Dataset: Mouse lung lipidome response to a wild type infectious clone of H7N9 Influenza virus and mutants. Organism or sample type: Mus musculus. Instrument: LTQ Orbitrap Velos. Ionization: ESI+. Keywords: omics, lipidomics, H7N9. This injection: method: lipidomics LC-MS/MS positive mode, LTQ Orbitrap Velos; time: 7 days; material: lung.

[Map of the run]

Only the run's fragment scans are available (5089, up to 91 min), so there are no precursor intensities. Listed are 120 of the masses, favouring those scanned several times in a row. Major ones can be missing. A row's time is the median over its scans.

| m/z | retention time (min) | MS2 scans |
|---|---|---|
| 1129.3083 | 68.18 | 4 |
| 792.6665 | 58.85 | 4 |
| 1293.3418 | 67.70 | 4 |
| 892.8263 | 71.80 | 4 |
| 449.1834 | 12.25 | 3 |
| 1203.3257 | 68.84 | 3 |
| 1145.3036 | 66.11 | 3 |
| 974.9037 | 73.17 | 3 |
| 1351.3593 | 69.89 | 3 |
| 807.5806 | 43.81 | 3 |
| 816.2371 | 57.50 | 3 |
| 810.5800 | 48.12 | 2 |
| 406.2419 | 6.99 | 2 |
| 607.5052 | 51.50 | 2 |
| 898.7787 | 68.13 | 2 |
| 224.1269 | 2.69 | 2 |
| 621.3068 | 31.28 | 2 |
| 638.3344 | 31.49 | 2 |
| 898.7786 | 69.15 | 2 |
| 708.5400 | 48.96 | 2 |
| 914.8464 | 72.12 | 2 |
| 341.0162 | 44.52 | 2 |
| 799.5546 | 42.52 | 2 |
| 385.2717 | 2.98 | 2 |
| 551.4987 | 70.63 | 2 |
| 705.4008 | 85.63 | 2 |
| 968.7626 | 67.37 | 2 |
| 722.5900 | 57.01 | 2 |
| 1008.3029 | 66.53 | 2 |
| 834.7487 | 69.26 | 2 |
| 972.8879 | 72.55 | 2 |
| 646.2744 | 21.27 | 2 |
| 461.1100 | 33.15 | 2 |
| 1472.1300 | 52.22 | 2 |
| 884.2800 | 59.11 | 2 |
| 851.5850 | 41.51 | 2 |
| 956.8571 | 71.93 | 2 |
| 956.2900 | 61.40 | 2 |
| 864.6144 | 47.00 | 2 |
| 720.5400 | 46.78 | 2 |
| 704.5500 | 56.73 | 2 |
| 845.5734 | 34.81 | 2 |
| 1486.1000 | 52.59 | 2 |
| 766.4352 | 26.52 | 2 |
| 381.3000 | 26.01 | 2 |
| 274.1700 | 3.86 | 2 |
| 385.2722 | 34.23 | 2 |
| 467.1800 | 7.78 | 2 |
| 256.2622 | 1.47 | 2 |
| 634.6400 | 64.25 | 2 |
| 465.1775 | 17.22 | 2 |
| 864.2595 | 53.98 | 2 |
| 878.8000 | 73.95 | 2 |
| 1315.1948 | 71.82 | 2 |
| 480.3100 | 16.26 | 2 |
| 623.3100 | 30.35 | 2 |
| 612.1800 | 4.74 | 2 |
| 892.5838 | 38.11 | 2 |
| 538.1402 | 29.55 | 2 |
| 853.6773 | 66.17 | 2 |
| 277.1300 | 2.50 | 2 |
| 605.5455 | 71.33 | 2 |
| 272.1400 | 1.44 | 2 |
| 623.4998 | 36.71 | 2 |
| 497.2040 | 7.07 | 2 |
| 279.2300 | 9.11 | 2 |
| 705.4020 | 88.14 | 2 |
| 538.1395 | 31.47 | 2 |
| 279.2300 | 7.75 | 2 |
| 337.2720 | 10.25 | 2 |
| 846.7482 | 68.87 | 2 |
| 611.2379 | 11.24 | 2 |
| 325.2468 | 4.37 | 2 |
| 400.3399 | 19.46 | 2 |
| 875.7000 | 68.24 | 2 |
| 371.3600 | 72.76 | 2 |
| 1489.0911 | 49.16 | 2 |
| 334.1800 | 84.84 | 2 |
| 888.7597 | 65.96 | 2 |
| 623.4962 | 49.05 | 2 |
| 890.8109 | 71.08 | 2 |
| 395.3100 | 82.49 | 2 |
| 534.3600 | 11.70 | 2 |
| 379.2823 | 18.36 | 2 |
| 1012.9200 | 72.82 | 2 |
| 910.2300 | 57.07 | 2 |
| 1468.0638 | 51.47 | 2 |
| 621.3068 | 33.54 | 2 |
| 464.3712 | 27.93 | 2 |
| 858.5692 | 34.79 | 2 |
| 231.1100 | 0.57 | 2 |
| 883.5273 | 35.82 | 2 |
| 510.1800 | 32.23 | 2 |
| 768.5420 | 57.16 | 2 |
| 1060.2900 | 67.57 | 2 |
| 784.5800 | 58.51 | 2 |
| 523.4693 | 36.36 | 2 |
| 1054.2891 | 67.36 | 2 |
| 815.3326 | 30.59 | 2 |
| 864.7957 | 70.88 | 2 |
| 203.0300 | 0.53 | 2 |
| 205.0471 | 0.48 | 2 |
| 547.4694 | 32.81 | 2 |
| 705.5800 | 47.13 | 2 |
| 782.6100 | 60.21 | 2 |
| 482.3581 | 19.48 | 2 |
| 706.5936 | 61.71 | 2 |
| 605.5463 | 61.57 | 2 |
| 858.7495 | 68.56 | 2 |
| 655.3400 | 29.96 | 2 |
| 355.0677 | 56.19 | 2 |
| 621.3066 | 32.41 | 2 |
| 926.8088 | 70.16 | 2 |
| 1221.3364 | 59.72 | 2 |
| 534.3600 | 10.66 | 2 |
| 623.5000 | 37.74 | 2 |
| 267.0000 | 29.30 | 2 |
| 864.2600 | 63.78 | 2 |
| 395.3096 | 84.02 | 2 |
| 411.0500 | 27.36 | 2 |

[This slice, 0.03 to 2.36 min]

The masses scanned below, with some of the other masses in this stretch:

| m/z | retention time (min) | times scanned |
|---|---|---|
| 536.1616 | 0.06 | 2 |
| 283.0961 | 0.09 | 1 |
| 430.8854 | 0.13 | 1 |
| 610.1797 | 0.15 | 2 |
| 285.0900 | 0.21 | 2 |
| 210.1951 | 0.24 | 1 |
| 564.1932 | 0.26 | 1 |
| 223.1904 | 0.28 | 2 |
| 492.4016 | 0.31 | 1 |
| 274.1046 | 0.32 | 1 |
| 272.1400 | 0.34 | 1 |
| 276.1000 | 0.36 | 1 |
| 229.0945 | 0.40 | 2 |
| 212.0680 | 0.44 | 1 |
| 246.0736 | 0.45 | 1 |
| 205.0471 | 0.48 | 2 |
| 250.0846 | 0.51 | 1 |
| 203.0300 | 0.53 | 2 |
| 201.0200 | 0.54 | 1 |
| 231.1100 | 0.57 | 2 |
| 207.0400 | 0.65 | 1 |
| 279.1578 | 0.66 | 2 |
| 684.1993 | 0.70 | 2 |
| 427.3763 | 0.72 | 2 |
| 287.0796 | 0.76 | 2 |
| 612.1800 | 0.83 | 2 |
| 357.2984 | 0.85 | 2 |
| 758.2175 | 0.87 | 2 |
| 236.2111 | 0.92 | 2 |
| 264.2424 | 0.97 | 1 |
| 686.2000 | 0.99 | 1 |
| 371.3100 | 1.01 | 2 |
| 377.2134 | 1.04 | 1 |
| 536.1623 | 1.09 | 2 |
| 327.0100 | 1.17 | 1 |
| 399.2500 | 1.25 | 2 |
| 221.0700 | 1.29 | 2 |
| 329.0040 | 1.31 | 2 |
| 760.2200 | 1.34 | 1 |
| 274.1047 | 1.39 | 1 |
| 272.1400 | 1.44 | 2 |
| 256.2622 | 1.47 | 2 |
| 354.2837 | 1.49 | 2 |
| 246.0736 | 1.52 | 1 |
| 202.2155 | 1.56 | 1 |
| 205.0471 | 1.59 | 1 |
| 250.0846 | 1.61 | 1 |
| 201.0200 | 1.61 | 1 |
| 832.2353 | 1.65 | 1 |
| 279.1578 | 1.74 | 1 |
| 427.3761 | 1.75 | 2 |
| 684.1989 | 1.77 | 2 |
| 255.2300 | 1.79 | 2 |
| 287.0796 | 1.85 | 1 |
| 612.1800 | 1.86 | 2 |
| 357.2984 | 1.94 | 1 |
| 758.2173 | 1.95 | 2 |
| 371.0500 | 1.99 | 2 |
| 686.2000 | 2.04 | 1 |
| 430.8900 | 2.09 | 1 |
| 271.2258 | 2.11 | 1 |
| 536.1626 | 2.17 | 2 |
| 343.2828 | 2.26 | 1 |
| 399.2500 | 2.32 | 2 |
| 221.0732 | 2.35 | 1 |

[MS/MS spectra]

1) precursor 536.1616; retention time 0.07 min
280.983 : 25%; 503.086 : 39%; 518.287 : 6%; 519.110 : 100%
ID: Likely siloxane background ion. This scan alone may not settle the call. (p = 0.93)

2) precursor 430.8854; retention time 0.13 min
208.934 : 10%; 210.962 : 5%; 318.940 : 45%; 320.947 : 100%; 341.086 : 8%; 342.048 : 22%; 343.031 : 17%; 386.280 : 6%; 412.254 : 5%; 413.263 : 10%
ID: Likely inorganic or metal-containing ion. This scan alone may not settle the call. (p = 0.78)

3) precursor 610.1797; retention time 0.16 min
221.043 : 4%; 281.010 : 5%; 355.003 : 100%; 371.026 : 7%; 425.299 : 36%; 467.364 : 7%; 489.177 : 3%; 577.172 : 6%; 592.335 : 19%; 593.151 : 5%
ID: Likely siloxane background ion. This scan alone may not settle the call. (p = 0.93)

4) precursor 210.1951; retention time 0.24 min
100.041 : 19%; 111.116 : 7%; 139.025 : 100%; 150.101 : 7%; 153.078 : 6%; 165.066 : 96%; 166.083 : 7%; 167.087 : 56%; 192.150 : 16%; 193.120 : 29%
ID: Fragments with one fitting formula: 111.116 C8H15+.

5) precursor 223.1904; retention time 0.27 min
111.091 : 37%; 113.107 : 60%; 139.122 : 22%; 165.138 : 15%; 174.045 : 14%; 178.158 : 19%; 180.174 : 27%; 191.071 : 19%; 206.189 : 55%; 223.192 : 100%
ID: Fragments with one fitting formula: 165.138 C10H17N2+, 139.122 C8H15N2+, 113.107 C6H13N2+, 111.091 C6H11N2+.

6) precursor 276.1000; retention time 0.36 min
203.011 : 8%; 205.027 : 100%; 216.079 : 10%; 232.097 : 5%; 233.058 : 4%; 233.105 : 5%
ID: Tentative formulas, best first: C18H14NO2+ 0.87. If right, neutral C18H13NO2, [M+H]+.

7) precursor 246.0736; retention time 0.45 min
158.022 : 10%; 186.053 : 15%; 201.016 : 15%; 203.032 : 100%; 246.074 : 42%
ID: Losses from the precursor: C2H7N to 201.016, C2H4O2 to 186.053.

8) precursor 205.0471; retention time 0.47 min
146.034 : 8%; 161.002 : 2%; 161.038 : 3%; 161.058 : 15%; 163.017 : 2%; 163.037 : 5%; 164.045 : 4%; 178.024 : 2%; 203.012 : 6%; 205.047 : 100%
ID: Losses from the precursor: C2H2O to 163.037, CO2 to 161.058.

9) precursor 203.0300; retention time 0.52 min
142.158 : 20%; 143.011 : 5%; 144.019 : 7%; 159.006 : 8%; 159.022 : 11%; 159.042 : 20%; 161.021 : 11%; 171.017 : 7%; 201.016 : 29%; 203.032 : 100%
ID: Losses from the precursor: C2H2O to 161.021, CO2 to 159.042.

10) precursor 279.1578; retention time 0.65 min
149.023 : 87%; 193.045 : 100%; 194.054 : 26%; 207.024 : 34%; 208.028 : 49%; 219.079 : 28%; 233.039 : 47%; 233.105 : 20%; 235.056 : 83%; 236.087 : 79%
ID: Ion formula C16H23O4+; adduct and structure open. This scan alone may not settle the call.

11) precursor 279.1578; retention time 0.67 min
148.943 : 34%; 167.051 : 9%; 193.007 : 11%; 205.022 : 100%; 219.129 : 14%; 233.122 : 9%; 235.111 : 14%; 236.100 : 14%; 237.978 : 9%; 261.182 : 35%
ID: Best ion formula, uncertain: C16H23O4+. This scan alone may not settle the call. Some main peaks are unassigned, so the spectrum may be mixed.

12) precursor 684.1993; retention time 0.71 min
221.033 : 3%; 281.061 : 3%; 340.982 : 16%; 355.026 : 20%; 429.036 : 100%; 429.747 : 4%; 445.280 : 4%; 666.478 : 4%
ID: Likely siloxane background ion. This scan alone may not settle the call. (p = 0.93)

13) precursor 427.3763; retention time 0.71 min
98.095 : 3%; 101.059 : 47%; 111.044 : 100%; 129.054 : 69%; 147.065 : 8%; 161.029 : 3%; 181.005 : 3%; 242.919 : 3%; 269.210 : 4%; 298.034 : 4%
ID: Ion C26H51O4+, likely [M+H]+ of C26H50O4; structure open. (p = 0.99). Class: Fatty Acyls.
Assigned peaks:
  101.059 C5H9O2+
  111.044 C6H7O2+
  129.054 C6H9O3+
  147.065 C6H11O4+
Possible structures for C26H50O4 [M+H]+ (probability):
  bis(8-methylnonyl) hexanedioate, CC(C)CCCCCCCOC(=O)CCCCC(=O)OCCCCCCCC(C)C (21%)
  didecyl hexanedioate, CCCCCCCCCCOC(=O)CCCCC(=O)OCCCCCCCCCC (8%)
  bis(5-methyl-2-propan-2-ylhexyl) hexanedioate, CC(C)CCC(COC(=O)CCCCC(=O)OCC(CCC(C)C)C(C)C)C(C)C (3%)
  other (68%)

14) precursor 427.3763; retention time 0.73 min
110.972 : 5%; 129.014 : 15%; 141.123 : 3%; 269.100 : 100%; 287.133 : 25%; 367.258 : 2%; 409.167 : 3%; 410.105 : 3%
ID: Ion formula C26H51O4+; adduct and structure open. This scan alone may not settle the call. Some main peaks are unassigned, so the spectrum may be mixed.

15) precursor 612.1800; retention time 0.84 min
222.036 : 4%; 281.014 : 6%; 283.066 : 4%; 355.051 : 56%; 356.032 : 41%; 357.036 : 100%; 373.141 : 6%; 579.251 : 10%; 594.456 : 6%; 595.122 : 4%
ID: Likely siloxane background ion. This scan alone may not settle the call. (p = 0.93)

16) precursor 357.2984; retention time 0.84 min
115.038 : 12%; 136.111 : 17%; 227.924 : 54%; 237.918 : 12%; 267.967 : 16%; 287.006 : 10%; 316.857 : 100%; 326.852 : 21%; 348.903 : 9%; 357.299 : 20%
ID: Best ion formula, uncertain: C21H41O4+. Some main peaks are unassigned, so the spectrum may be mixed.

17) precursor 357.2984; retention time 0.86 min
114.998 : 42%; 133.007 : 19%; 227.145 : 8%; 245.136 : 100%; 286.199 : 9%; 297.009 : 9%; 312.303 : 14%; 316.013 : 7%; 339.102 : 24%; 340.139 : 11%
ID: Best ion formula, uncertain: C21H41O4+. This scan alone may not settle the call. Some main peaks are unassigned, so the spectrum may be mixed.

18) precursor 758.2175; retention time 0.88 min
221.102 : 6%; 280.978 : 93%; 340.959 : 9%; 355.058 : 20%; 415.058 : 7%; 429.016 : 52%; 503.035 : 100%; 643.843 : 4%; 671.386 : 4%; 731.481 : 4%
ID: Likely siloxane background ion. This scan alone may not settle the call. (p = 0.93)

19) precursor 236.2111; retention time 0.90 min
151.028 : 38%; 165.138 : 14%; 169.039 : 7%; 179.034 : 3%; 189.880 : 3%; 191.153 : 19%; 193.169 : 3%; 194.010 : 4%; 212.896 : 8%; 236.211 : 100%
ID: Losses from the precursor: C2H7N to 191.153. Fragments with one fitting formula: 165.138 C10H17N2+.

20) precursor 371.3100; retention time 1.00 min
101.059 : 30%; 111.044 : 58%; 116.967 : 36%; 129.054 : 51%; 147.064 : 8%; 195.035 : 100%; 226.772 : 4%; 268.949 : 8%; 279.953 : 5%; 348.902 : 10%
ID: Fragments with one fitting formula: 129.054 C6H9O3+, 111.044 C6H7O2+, 101.059 C5H9O2+.

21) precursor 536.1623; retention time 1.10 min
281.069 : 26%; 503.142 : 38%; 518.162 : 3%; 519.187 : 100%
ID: Likely siloxane background ion. This scan alone may not settle the call. (p = 0.93)

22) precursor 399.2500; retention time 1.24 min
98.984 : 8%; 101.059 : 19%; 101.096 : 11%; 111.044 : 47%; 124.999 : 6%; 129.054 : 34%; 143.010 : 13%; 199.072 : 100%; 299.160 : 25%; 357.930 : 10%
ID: Likely Tri(butoxyethyl)phosphate, CCCCOCCOP(=O)(OCCOCCCC)OCCOCCCC or a close isomer (C18H39O7P, [M+H]+). (p = 0.86). Class: Organic phosphoric acids and derivatives.
Assigned peaks:
  98.984 H4O4P+
  101.059 C5H9O2+
  101.096 C6H13O+
  111.044 C6H7O2+
  124.999 C2H6O4P+
  129.054 C6H9O3+
  143.010 C2H8O5P+
  199.072 C6H16O5P+
  299.160 C12H28O6P+
Possible structures for C18H39O7P [M+H]+ (probability):
  Tri(butoxyethyl)phosphate, CCCCOCCOP(=O)(OCCOCCCC)OCCOCCCC (43%)
  other (57%)

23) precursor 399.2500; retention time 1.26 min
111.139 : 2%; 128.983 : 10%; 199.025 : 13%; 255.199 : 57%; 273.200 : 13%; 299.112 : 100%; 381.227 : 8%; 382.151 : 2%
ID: Ion formula C18H40O7P+; adduct and structure open. This scan alone may not settle the call. Some main peaks are unassigned, so the spectrum may be mixed.

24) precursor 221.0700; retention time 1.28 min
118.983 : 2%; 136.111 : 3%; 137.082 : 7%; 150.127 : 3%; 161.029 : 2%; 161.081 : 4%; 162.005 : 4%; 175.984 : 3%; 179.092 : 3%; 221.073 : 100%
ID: Not annotated.

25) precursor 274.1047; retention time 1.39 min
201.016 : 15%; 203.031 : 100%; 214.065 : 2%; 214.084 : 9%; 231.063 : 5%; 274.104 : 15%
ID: Not annotated.

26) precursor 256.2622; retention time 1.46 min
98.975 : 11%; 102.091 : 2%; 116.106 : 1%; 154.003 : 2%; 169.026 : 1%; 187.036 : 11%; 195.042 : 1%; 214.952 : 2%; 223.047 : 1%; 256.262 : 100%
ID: Best ion formula, uncertain: C16H34NO+. This scan alone may not settle the call.

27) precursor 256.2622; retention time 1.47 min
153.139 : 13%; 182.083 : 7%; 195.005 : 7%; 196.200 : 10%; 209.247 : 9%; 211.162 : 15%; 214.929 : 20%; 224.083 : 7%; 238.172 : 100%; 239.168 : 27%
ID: Best ion formula, uncertain: C16H34NO+. This scan alone may not settle the call. Some main peaks are unassigned, so the spectrum may be mixed.

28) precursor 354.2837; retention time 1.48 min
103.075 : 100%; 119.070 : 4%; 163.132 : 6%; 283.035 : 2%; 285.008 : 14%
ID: Best ion formula, uncertain: C17H40NO6+. (p = 0.68). Class: Organooxygen compounds.
Assigned peaks:
  103.075 C5H11O2+
  119.070 C5H11O3+
  163.132 C8H19O3+
Possible structures for C17H36O6 [M+NH4]+ (probability):
  CCCCOCCOCCOCOCCOCCOCCCC (50%)
  other (50%)

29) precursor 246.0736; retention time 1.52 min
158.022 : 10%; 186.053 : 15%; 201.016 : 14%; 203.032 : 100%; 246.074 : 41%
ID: Losses from the precursor: C2H7N to 201.016, C2H4O2 to 186.053.

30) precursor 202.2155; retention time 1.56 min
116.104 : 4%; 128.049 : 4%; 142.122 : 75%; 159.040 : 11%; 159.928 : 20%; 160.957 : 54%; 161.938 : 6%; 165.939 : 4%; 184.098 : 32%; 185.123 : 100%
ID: Best ion formula, uncertain: C12H28NO+. Some main peaks are unassigned, so the spectrum may be mixed.

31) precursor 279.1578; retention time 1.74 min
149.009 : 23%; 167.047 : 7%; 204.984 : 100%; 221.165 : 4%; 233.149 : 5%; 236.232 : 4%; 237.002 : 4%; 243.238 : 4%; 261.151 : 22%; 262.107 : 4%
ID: Best ion formula, uncertain: C16H23O4+. This scan alone may not settle the call. Some main peaks are unassigned, so the spectrum may be mixed.

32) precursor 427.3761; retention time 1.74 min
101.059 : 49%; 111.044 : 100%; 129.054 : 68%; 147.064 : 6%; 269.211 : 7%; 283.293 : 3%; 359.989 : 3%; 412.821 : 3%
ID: Ion C26H51O4+, likely [M+H]+ of C26H50O4; structure open. (p = 0.99). Class: Fatty Acyls.
Assigned peaks:
  101.059 C5H9O2+
  111.044 C6H7O2+
  129.054 C6H9O3+
  147.064 C6H11O4+
  269.211 C16H29O3+
Possible structures for C26H50O4 [M+H]+ (probability):
  bis(8-methylnonyl) hexanedioate, CC(C)CCCCCCCOC(=O)CCCCC(=O)OCCCCCCCC(C)C (21%)
  didecyl hexanedioate, CCCCCCCCCCOC(=O)CCCCC(=O)OCCCCCCCCCC (8%)
  bis(5-methyl-2-propan-2-ylhexyl) hexanedioate, CC(C)CCC(COC(=O)CCCCC(=O)OCC(CCC(C)C)C(C)C)C(C)C (3%)
  other (68%)

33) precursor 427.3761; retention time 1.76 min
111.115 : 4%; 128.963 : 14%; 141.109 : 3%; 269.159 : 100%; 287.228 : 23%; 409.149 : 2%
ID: Ion formula C26H51O4+; adduct and structure open. This scan alone may not settle the call. Some main peaks are unassigned, so the spectrum may be mixed.

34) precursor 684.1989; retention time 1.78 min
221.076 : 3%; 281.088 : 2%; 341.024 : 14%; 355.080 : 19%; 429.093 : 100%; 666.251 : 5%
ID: Likely siloxane background ion. This scan alone may not settle the call. (p = 0.93)

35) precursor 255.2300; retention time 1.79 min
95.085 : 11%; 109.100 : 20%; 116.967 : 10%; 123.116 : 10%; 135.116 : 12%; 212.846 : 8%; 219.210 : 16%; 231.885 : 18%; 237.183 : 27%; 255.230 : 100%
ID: Best ion formula, uncertain: C16H31O2+.

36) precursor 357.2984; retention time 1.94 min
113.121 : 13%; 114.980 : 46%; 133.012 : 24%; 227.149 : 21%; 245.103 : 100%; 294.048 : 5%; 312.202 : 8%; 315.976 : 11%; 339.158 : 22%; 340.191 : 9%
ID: Best ion formula, uncertain: C21H41O4+. This scan alone may not settle the call. Some main peaks are unassigned, so the spectrum may be mixed.

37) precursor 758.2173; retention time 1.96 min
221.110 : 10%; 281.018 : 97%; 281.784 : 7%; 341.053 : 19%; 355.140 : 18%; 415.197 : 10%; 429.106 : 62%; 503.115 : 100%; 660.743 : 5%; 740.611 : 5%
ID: Likely siloxane background ion. This scan alone may not settle the call. (p = 0.93)

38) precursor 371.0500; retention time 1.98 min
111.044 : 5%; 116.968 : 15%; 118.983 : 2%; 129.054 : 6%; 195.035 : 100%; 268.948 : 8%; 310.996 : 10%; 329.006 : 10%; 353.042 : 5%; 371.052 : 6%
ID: Fragments with one fitting formula: 129.054 C6H9O3+, 111.044 C6H7O2+.

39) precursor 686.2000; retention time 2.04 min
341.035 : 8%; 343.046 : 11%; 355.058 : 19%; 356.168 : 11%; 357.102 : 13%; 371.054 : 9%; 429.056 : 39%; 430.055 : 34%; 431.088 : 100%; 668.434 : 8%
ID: Tentative formulas, best first: C26H41NO18P+ 0.11.

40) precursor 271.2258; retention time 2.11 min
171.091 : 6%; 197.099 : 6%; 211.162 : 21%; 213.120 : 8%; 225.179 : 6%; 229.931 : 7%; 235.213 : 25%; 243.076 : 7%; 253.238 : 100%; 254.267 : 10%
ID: Best ion formula, uncertain: C16H31O3+. This scan alone may not settle the call. Some main peaks are unassigned, so the spectrum may be mixed.

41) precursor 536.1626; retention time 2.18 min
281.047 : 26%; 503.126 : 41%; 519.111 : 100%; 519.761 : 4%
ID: Likely siloxane background ion. This scan alone may not settle the call. (p = 0.93)

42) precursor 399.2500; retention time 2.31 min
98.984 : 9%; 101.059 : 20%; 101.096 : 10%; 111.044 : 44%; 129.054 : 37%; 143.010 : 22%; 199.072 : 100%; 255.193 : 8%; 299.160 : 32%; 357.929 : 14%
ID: Likely Tri(butoxyethyl)phosphate, CCCCOCCOP(=O)(OCCOCCCC)OCCOCCCC or a close isomer (C18H39O7P, [M+H]+). (p = 0.86). Class: Organic phosphoric acids and derivatives.
Assigned peaks:
  98.984 H4O4P+
  101.059 C5H9O2+
  101.096 C6H13O+
  111.044 C6H7O2+
  129.054 C6H9O3+
  143.010 C2H8O5P+
  199.072 C6H16O5P+
  255.193 C15H27O3+
  299.160 C12H28O6P+
Possible structures for C18H39O7P [M+H]+ (probability):
  Tri(butoxyethyl)phosphate, CCCCOCCOP(=O)(OCCOCCCC)OCCOCCCC (43%)
  other (57%)

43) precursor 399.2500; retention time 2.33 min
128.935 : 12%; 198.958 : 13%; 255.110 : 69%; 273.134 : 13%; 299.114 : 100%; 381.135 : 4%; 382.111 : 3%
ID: Ion formula C18H40O7P+; adduct and structure open. This scan alone may not settle the call. Some main peaks are unassigned, so the spectrum may be mixed.

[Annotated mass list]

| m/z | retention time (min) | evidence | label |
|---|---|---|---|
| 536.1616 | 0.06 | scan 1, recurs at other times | probably a siloxane background ion (perhaps background, or a peak's tail) |
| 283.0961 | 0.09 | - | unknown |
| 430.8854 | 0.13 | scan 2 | probably an inorganic or metal-containing ion |
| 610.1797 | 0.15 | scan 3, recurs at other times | probably a siloxane background ion (perhaps background, or a peak's tail) |
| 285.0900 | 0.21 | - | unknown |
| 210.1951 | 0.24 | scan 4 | unknown |
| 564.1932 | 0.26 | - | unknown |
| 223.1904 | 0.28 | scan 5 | unknown |
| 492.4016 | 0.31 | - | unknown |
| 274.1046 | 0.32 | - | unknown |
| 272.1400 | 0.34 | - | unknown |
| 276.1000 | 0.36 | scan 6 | unknown |
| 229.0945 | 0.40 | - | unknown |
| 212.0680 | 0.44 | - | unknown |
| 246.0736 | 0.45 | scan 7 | unknown |
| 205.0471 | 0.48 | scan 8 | unknown |
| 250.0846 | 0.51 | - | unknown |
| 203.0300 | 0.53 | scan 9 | unknown |
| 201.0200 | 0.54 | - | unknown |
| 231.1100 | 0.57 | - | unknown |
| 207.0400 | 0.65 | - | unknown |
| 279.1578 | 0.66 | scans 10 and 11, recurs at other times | probably C16H23O4+ (perhaps background, or a peak's tail) |
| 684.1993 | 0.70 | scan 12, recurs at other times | probably a siloxane background ion (perhaps background, or a peak's tail) |
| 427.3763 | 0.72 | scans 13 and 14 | probably C26H50O4 [M+H]+ |
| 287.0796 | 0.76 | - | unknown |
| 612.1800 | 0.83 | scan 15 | probably a siloxane background ion |
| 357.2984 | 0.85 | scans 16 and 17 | tentatively C21H41O4+ (the spectrum may be mixed) |
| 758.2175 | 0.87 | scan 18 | probably a siloxane background ion |
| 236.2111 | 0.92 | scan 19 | unknown |
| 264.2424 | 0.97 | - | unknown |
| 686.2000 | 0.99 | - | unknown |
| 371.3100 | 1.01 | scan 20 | unknown |
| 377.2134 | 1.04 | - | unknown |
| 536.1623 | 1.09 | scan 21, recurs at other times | probably a siloxane background ion (perhaps background, or a peak's tail) |
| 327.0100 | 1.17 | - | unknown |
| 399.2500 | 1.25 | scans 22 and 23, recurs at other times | likely Tri(butoxyethyl)phosphate or an isomer, C18H39O7P [M+H]+, usually a lab contaminant (perhaps background, or a peak's tail) |
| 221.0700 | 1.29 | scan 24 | unknown |
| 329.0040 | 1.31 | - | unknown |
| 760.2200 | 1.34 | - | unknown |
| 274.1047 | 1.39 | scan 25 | unknown |
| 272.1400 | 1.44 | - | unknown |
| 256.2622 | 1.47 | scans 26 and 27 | tentatively C16H34NO+ |
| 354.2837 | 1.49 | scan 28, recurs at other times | tentatively C17H40NO6+ (perhaps background, or a peak's tail) |
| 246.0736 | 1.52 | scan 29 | unknown |
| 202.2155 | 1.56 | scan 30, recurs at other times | tentatively C12H28NO+ (the spectrum may be mixed) (perhaps background, or a peak's tail) |
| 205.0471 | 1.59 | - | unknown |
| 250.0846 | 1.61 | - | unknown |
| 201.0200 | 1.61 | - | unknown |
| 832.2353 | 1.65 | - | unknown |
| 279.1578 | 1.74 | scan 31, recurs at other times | tentatively C16H23O4+ (the spectrum may be mixed) (perhaps background, or a peak's tail) |
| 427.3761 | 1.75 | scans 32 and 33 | probably C26H50O4 [M+H]+ |
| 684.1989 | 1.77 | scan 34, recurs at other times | probably a siloxane background ion (perhaps background, or a peak's tail) |
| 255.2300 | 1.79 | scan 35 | tentatively C16H31O2+ |
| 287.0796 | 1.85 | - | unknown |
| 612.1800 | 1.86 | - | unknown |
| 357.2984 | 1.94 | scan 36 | tentatively C21H41O4+ (the spectrum may be mixed) |
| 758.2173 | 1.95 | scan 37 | probably a siloxane background ion |
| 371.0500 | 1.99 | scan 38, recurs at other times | unknown (perhaps background, or a peak's tail) |
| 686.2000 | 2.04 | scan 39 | unknown |
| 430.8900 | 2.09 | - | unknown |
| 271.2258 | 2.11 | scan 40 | tentatively C16H31O3+ (the spectrum may be mixed) |
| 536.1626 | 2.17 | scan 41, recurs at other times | probably a siloxane background ion (perhaps background, or a peak's tail) |
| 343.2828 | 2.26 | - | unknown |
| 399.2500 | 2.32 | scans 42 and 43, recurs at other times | likely Tri(butoxyethyl)phosphate or an isomer, C18H39O7P [M+H]+, usually a lab contaminant (perhaps background, or a peak's tail) |
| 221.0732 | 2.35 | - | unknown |